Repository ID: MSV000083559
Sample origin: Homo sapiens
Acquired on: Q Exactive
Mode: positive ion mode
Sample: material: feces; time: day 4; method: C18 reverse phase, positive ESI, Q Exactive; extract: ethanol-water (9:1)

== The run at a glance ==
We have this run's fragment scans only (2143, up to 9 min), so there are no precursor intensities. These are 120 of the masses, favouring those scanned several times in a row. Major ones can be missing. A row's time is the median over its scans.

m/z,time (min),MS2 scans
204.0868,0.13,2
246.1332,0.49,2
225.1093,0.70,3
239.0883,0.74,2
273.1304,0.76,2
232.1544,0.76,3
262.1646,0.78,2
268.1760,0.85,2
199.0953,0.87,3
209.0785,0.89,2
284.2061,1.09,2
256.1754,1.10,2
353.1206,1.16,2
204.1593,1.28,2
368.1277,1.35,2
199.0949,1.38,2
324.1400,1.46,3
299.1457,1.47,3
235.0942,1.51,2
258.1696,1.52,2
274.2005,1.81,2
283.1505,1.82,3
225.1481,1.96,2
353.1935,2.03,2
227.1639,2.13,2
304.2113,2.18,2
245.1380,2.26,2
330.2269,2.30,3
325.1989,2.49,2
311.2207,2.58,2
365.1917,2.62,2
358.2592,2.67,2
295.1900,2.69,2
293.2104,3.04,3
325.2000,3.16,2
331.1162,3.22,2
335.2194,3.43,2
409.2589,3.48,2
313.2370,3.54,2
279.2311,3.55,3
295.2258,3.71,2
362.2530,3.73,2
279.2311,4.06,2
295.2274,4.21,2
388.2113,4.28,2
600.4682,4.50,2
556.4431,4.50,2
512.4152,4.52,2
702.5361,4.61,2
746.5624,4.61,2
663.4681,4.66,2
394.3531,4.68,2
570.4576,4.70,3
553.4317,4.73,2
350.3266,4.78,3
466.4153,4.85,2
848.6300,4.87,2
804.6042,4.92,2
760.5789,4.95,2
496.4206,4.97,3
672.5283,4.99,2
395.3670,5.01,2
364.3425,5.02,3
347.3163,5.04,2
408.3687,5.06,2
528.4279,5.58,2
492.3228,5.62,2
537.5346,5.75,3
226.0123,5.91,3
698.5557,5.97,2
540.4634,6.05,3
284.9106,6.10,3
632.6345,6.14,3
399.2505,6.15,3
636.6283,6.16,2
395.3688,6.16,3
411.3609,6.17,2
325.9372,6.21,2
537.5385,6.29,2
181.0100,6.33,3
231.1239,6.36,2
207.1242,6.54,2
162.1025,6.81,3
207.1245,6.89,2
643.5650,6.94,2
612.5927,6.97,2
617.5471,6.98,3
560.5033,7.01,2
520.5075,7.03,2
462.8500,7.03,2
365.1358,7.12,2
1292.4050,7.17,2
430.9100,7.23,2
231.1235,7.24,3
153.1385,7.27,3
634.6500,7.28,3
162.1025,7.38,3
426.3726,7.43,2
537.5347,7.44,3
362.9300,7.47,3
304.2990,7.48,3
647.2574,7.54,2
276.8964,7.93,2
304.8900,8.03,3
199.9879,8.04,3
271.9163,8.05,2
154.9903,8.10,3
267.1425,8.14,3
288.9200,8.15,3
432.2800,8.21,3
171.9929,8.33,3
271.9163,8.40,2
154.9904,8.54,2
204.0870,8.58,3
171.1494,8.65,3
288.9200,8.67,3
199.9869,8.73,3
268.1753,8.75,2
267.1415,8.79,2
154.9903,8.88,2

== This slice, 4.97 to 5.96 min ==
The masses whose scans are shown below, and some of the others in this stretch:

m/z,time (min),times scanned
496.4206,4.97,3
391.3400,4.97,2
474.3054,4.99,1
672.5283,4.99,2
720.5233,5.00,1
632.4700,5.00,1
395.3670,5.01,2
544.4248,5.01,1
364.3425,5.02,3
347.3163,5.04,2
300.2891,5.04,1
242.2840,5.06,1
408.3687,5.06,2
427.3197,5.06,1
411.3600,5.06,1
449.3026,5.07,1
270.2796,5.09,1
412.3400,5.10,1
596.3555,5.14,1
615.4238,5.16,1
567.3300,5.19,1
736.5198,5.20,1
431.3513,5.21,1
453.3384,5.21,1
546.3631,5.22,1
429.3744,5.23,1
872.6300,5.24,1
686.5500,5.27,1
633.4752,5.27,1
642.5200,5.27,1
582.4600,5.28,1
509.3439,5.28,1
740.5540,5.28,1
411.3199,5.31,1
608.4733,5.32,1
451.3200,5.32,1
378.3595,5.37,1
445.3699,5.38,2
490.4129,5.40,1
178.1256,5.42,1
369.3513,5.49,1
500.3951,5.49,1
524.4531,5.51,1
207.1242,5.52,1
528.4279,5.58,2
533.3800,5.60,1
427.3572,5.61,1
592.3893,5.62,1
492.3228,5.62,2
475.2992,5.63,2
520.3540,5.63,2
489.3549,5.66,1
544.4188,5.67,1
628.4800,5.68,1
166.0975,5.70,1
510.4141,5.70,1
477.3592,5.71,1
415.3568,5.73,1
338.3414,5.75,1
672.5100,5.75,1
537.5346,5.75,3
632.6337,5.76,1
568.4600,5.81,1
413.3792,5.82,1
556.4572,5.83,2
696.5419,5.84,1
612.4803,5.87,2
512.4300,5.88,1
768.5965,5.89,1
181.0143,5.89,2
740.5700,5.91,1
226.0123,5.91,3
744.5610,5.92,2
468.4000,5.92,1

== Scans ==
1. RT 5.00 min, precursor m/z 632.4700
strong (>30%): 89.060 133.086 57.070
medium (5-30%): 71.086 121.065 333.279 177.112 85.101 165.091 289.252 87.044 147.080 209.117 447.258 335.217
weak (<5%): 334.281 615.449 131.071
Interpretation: Peaks explained: 71.086 C5H11+, 57.070 C4H9+. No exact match. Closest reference: Nonoxynol-9, CCCCCCCCCc1ccc(OCCOCCOCCOCCOCCOCCOCCOCCOCCO)cc1 ([M+NH4]+ 634.4525), shifted by -1.9793 (+CH2 -O). Formula C34H62O9, [M+NH4]+. Treat the relationship as a lead only.

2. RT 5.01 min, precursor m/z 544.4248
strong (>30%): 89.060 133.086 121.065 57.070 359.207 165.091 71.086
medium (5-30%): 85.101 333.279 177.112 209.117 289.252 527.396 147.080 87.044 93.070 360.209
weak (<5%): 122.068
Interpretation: Assigned ions: 359.207 C18H31O7+, 165.091 C10H13O2+, 121.065 C8H9O+, 85.101 C6H13+, 71.086 C5H11+, 57.070 C4H9+. C30H58NO7+; most likely C30H54O7 as [M+NH4]+. No structure assigned. Likely class: Benzene and substituted derivatives.

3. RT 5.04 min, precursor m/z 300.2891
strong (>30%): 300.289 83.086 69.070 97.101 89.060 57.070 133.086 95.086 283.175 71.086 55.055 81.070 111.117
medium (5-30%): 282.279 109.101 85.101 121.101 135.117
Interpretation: Peaks explained: 97.101 C7H13+, 95.086 C7H11+, 83.086 C6H11+, 71.086 C5H11+, 69.070 C5H9+, 57.070 C4H9+. The ion is C18H38NO2+. Likely class: Fatty Acyls.

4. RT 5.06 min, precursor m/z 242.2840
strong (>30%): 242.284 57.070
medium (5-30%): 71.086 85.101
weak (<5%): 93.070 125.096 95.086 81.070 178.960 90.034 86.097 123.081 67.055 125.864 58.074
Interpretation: Fragment formulas: 85.101 C6H13+, 71.086 C5H11+, 57.070 C4H9+. The ion is C16H36N+. Likely class: Organonitrogen compounds.

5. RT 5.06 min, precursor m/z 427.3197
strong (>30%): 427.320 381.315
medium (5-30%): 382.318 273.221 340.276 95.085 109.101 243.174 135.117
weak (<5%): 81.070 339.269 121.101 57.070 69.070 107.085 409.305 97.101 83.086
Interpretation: C28H43O3+; most likely C28H42O3 as [M+H]+. No structure assigned.
Chance of each structure for C28H42O3 [M+H]+: 0.31 CC1(C)CCCC2(C)C1CCC1(C)C3CCC4(C)CCC(C(=O)O)CC4C3=CC(=O)C12; 0.69 other

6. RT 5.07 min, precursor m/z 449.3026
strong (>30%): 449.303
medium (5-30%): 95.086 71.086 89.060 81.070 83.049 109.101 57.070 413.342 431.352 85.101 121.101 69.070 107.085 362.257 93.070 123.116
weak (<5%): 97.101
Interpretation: Appears at about the same time as scan 5, and the two masses fit one molecule, C28H42O3, as [M+H]+ there and [M+Na]+ here. The ion is then C28H42NaO3+.

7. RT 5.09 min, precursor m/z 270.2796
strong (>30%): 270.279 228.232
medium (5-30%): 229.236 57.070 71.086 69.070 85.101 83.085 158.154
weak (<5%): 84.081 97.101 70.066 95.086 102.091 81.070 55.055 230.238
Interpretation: Peaks explained: 228.232 C14H30NO+, 85.101 C6H13+, 83.085 C6H11+, 71.086 C5H11+, 69.070 C5H9+, 57.070 C4H9+. C17H36NO+; most likely C17H35NO as [M+H]+. No structure assigned.

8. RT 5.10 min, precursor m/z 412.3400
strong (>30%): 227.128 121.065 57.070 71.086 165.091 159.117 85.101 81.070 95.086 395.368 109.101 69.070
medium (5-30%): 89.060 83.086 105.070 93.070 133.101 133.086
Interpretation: Assigned product ions: 227.128 C12H19O4+, 121.065 C8H9O+, 57.070 C4H9+. C24H46NO4+; most likely C24H42O4 as [M+NH4]+. No structure assigned.
Chance of each structure for C24H42O4 [M+NH4]+: 0.16 2-[2-(2-dodecoxyethoxy)ethoxy]ethoxybenzene, CCCCCCCCCCCCOCCOCCOCCOc1ccccc1; 0.84 other

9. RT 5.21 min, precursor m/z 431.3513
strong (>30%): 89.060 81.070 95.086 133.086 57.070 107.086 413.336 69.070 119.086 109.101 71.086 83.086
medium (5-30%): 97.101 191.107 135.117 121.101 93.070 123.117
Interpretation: Fragments: 119.086 C9H11+, 107.086 C8H11+, 95.086 C7H11+, 81.070 C6H9+, 69.070 C5H9+, 57.070 C4H9+. Level 3: related to the [M+H]+ ion of Cholestan-3-One, CC(C)CCCC(C)C1CCC2C3CCC4CC(=O)CCC4(C)C3CCC12C, with +CO2 (+43.9898 Da). That gives C28H46O3 ([M+H]+). The scaffold is a hypothesis.

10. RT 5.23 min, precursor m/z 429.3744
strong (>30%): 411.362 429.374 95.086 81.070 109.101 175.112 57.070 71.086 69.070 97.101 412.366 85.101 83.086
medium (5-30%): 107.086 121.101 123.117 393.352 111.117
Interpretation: Peaks explained: 411.362 C29H47O+, 175.112 C12H15O+, 109.101 C8H13+, 95.086 C7H11+, 81.070 C6H9+, 57.070 C4H9+. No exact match. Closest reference: cholestan-6-oxo-3,5-diol (LMST01010126), CC(C)CCCC(C)C1CCC2C3CC(=O)C4(O)CC(O)CCC4(C)C3CCC12C ([M+H-H2O]+ 401.3414), shifted by +28.0313 (+C2H4). That gives C29H49O2+. Treat the relationship as a lead only.

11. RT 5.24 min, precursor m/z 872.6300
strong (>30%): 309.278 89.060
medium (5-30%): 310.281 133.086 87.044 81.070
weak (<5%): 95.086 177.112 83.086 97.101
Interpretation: Fragments: 309.278 C20H37O2+, 89.060 C4H9O2+. C44H90NO15+; most likely C44H86O15 as [M+NH4]+. No structure assigned.
Chance of each structure for C44H86O15 [M+NH4]+: 0.20 CCCCCCCCC=CCCCCCCCC(=O)OCCOCCOCCOCCOCCOCCOCCOCCOCCOCCOCCOCCOCCO (in silico); 0.80 other

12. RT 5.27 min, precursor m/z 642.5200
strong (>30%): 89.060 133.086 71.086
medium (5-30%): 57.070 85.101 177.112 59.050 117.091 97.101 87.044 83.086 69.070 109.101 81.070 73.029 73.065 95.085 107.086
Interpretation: C33H72NO10+; most likely C33H68O10 as [M+NH4]+. No structure assigned. Likely class: Organooxygen compounds.

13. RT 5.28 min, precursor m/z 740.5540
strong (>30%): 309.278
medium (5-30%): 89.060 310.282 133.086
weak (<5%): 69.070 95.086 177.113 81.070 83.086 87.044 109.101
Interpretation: Fragment formulas: 309.278 C20H37O2+, 89.060 C4H9O2+. C38H78NO12+; most likely C38H74O12 as [M+NH4]+. No structure assigned. Likely class: Fatty Acyls.
Chance of each structure for C38H74O12 [M+NH4]+: 0.22 CCCCCCCCC=CCCCCCCCC(=O)OCCOCCOCCOCCOCCOCCOCCOCCOCCOCCO (in silico); 0.78 other

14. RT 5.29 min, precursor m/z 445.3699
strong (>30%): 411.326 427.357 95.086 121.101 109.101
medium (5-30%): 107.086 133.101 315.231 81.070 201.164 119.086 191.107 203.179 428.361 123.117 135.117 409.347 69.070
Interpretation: Best ion formula, uncertain: C29H49O3+.

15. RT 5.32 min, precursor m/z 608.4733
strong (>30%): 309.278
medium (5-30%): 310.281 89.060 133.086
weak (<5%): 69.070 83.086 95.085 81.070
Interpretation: C32H66NO9+; most likely C32H62O9 as [M+NH4]+. No structure assigned. Likely class: Fatty Acyls.
Chance of each structure for C32H62O9 [M+NH4]+: 0.17 CCCCCCCCC=CCCCCCCCC(=O)OCCOCCOCCOCCOCCOCCOCCO (in silico); 0.83 other

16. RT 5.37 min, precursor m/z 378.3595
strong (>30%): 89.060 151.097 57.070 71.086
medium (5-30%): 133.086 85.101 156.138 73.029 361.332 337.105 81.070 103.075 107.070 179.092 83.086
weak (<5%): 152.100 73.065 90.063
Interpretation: Assigned ions: 151.097 C6H15O4+, 71.086 C5H11+, 57.070 C4H9+. The ion is C21H48NO4+. Likely class: Organooxygen compounds.

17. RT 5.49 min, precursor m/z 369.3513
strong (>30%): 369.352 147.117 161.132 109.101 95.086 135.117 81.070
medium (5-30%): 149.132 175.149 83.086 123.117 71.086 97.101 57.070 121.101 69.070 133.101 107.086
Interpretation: Assigned product ions: 161.132 C12H17+, 147.117 C11H15+, 109.101 C8H13+, 95.086 C7H11+. The ion is C27H45+. Likely class: Steroids and steroid derivatives.

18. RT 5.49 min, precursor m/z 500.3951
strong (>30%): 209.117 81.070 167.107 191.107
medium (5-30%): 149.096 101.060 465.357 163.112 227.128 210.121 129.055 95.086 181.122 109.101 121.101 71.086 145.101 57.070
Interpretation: Fragments: 209.117 C12H17O3+, 167.107 C10H15O2+, 81.070 C6H9+. C28H54NO6+; most likely C28H50O6 as [M+NH4]+. No structure assigned.

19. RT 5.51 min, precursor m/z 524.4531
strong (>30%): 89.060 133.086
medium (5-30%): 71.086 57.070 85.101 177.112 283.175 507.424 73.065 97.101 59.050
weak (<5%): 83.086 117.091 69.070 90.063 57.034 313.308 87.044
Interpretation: Peaks explained: 85.101 C6H13+, 71.086 C5H11+, 57.070 C4H9+. C28H62NO7+; most likely C28H58O7 as [M+NH4]+. No structure assigned. Likely class: Organooxygen compounds.
Chance of each structure for C28H58O7 [M+NH4]+: 0.49 CCCCCCCCCCCCCCCCOCCOCCOCCOCCOCCOCCO; 0.51 other

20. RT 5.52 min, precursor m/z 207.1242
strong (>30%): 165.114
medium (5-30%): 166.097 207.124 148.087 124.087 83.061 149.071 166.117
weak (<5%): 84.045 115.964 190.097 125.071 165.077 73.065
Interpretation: Fragment formulas: 166.097 C8H12N3O+, 165.114 C8H13N4+, 148.087 C8H10N3+, 124.087 C6H10N3+. C10H15N4O+; most likely C10H14N4O as [M+H]+. No structure assigned.

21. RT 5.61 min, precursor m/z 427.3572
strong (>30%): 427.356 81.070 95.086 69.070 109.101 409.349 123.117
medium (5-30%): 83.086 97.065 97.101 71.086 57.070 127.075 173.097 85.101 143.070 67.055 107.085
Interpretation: Peaks explained: 123.117 C9H15+, 109.101 C8H13+, 95.086 C7H11+, 83.086 C6H11+, 81.070 C6H9+, 69.070 C5H9+. The ion is C29H47O2+. Likely class: Steroids and steroid derivatives.

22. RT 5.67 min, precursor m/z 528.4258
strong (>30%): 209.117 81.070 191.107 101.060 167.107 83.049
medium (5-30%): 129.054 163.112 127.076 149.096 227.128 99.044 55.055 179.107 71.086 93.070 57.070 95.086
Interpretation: Fragment formulas: 209.117 C12H17O3+, 81.070 C6H9+. C30H58NO6+; most likely C30H54O6 as [M+NH4]+. No structure assigned.

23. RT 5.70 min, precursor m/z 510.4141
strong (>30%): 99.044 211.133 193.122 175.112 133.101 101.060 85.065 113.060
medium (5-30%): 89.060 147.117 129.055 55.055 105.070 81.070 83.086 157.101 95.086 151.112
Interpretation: Assigned ions: 211.133 C12H19O3+, 193.122 C12H17O2+, 99.044 C5H7O2+. C30H56NO5+; most likely C30H52O5 as [M+NH4]+. No structure assigned.

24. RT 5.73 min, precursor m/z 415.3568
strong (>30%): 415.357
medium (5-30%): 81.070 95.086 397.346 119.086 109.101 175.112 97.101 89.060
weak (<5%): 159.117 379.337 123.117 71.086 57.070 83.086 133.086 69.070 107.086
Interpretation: Assigned ions: 397.346 C28H45O+, 175.112 C12H15O+, 119.086 C9H11+, 109.101 C8H13+, 95.086 C7H11+, 81.070 C6H9+. C28H47O2+; most likely C28H46O2 as [M+H]+. No structure assigned. Likely class: Steroids and steroid derivatives.
Chance of each structure for C28H46O2 [M+H]+: 0.12 7-Ketocampesterol, CC(C)C(C)CCC(C)C1CCC2C3C(=O)C=C4CC(O)CCC4(C)C3CCC12C; 0.10 CC(C)C(C)CCC(C)C1CCC2C3C(C=O)=C4CC(O)CCC4(C)C3CCC12C; 0.04 5a-Campestan-3,6-dion, CC(C)C(C)CCC(C)C1CCC2C3CC(=O)C4CC(=O)CCC4(C)C3CCC12C; 0.04 CCC(CCCC1CCC2C3C(=O)C=C4CC(O)CCC4(C)C3CCC12C)C(C)C; 0.03 CC(CCCC(C)(C)C)C1CCC2C3C(=O)C=C4CC(O)CCC4(C)C3CCC12C; 0.67 other

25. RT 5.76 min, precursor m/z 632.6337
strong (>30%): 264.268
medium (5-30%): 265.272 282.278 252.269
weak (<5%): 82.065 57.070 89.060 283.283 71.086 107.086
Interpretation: Fragments: 282.278 C18H36NO+, 264.268 C18H34N+, 252.269 C17H34N+. Fragments are those of a ceramide. Mass fits Cer 18:1;O2/24:0, C42H83NO3, as [M+H-H2O]+. Double-bond positions are not determined.

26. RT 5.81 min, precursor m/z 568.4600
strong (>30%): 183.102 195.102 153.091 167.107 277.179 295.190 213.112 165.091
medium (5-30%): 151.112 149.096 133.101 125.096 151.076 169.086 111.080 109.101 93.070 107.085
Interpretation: Assigned ions: 295.190 C17H27O4+, 277.179 C17H25O3+, 195.102 C11H15O3+, 183.102 C10H15O3+, 167.107 C10H15O2+, 153.091 C9H13O2+. C33H62NO6+; most likely C33H58O6 as [M+NH4]+. No structure assigned.

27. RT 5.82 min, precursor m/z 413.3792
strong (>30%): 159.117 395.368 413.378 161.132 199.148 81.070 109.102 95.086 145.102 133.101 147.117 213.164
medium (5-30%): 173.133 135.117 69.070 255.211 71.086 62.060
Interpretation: Fragment formulas: 395.368 C29H47+, 159.117 C12H15+. The ion is C29H49O+.

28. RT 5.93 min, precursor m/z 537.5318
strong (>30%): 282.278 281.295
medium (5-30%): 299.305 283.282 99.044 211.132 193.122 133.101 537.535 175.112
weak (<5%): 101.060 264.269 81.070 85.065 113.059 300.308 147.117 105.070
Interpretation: Tentatively N-[2-(hexadecanoylamino)ethyl]hexadecanamide, CCCCCCCCCCCCCCCC(=O)NCCNC(=O)CCCCCCCCCCCCCCC or a related isomer (C34H68N2O2, [M+H]+). Likely class: Fatty Acyls.

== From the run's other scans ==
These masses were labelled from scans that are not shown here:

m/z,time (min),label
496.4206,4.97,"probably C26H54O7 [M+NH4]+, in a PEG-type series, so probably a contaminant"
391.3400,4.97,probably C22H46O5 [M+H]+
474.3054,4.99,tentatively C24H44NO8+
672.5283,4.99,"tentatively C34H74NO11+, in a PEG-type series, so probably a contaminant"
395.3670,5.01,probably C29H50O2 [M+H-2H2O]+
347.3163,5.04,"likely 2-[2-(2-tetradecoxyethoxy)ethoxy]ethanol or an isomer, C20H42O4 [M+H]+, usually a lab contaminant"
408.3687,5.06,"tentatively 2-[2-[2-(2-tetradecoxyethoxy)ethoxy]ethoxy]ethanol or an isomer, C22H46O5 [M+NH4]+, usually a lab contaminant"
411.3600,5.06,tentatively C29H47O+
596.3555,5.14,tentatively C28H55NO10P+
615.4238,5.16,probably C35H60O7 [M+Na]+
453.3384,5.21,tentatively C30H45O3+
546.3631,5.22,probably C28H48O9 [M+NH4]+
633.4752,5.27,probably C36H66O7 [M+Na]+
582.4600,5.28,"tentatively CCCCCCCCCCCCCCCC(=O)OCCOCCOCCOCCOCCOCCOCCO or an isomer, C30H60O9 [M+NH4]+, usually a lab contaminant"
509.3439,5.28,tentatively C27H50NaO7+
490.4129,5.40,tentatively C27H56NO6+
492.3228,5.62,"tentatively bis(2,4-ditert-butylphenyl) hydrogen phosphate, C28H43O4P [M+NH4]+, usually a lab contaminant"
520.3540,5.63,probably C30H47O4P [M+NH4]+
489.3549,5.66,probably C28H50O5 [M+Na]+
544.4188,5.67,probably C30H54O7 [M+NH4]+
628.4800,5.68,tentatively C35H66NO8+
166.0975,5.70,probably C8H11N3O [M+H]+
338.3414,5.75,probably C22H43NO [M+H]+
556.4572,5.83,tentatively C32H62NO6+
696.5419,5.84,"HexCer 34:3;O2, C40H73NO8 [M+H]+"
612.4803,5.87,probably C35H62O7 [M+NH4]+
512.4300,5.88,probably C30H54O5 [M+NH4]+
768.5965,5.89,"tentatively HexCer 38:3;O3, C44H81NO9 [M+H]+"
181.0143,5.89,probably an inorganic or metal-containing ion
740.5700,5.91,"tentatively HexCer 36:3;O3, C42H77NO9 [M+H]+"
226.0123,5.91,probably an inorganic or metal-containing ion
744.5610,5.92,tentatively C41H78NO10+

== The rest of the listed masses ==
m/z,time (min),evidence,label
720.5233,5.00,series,"likely a PEG-type polymer or detergent, one of a series with steps of C2H4O"
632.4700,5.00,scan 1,"probably C34H62O9 [M+NH4]+, in a PEG-type series, so probably a contaminant"
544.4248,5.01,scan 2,"probably C30H54O7 [M+NH4]+, in a PEG-type series, so probably a contaminant"
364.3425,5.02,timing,"probably [M+NH4]+ of the molecule that gives 347.3163 (likely 2-[2-(2-tetradecoxyethoxy)ethoxy]ethanol or an isomer), usually a lab contaminant"
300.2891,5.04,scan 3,C18H38NO2+
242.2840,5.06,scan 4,C16H36N+
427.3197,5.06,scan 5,probably C28H42O3 [M+H]+
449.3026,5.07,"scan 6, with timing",probably [M+Na]+ of the molecule that gives 427.3197 (C28H42O3)
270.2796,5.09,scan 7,probably C17H35NO [M+H]+
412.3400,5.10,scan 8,probably C24H42O4 [M+NH4]+
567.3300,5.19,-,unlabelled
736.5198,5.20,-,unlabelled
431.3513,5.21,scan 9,probably C28H46O3 [M+H]+
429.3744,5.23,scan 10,C29H49O2+
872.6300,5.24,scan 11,"probably C44H86O15 [M+NH4]+, in a PEG-type series, so probably a contaminant"
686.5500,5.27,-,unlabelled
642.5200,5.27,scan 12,probably C33H68O10 [M+NH4]+
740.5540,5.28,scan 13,"probably C38H74O12 [M+NH4]+, in a PEG-type series, so probably a contaminant"
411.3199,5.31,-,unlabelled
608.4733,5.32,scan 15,"probably C32H62O9 [M+NH4]+, in a PEG-type series, so probably a contaminant"
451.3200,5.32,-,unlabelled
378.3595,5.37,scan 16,C21H48NO4+
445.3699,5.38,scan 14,tentatively C29H49O3+
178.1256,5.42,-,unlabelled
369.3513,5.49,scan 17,C27H45+
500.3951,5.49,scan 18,probably C28H50O6 [M+NH4]+
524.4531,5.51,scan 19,probably C28H58O7 [M+NH4]+
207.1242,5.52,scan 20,probably C10H14N4O [M+H]+
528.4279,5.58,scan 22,probably C30H54O6 [M+NH4]+
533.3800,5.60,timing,probably [M+Na]+ of the molecule that gives 528.4279 (C30H54O6)
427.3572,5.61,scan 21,C29H47O2+
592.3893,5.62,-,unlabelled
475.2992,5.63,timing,"probably [M+H]+ of the molecule that gives 492.3228 (C28H43O4P), usually a lab contaminant"
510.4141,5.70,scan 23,probably C30H52O5 [M+NH4]+
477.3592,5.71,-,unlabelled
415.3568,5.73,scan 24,probably C28H46O2 [M+H]+
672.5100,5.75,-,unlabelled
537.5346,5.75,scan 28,"tentatively N-[2-(hexadecanoylamino)ethyl]hexadecanamide or an isomer, C34H68N2O2 [M+H]+, usually a lab contaminant"
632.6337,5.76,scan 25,"Cer 18:1;O2/24:0, C42H83NO3 [M+H-H2O]+"
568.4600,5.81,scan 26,probably C33H58O6 [M+NH4]+
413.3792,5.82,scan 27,C29H49O+
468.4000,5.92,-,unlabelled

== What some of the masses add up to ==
- At 5.04 min, 2 masses probably come from one molecule, likely 2-[2-(2-tetradecoxyethoxy)ethoxy]ethanol or an isomer (C20H42O4), usually a lab contaminant: 347.3163 [M+H]+ and 364.3425 [M+NH4]+.
- At 5.06 min, 2 masses probably come from one molecule, C28H42O3: 427.3197 [M+H]+ and 449.3026 [M+Na]+.
- At 5.58 min, 2 masses probably come from one molecule, C30H54O6: 528.4279 [M+NH4]+ and 533.3800 [M+Na]+.
- At 5.62 min, 2 masses probably come from one molecule, tentatively bis(2,4-ditert-butylphenyl) hydrogen phosphate (C28H43O4P), usually a lab contaminant: 492.3228 [M+NH4]+ and 475.2992 [M+H]+.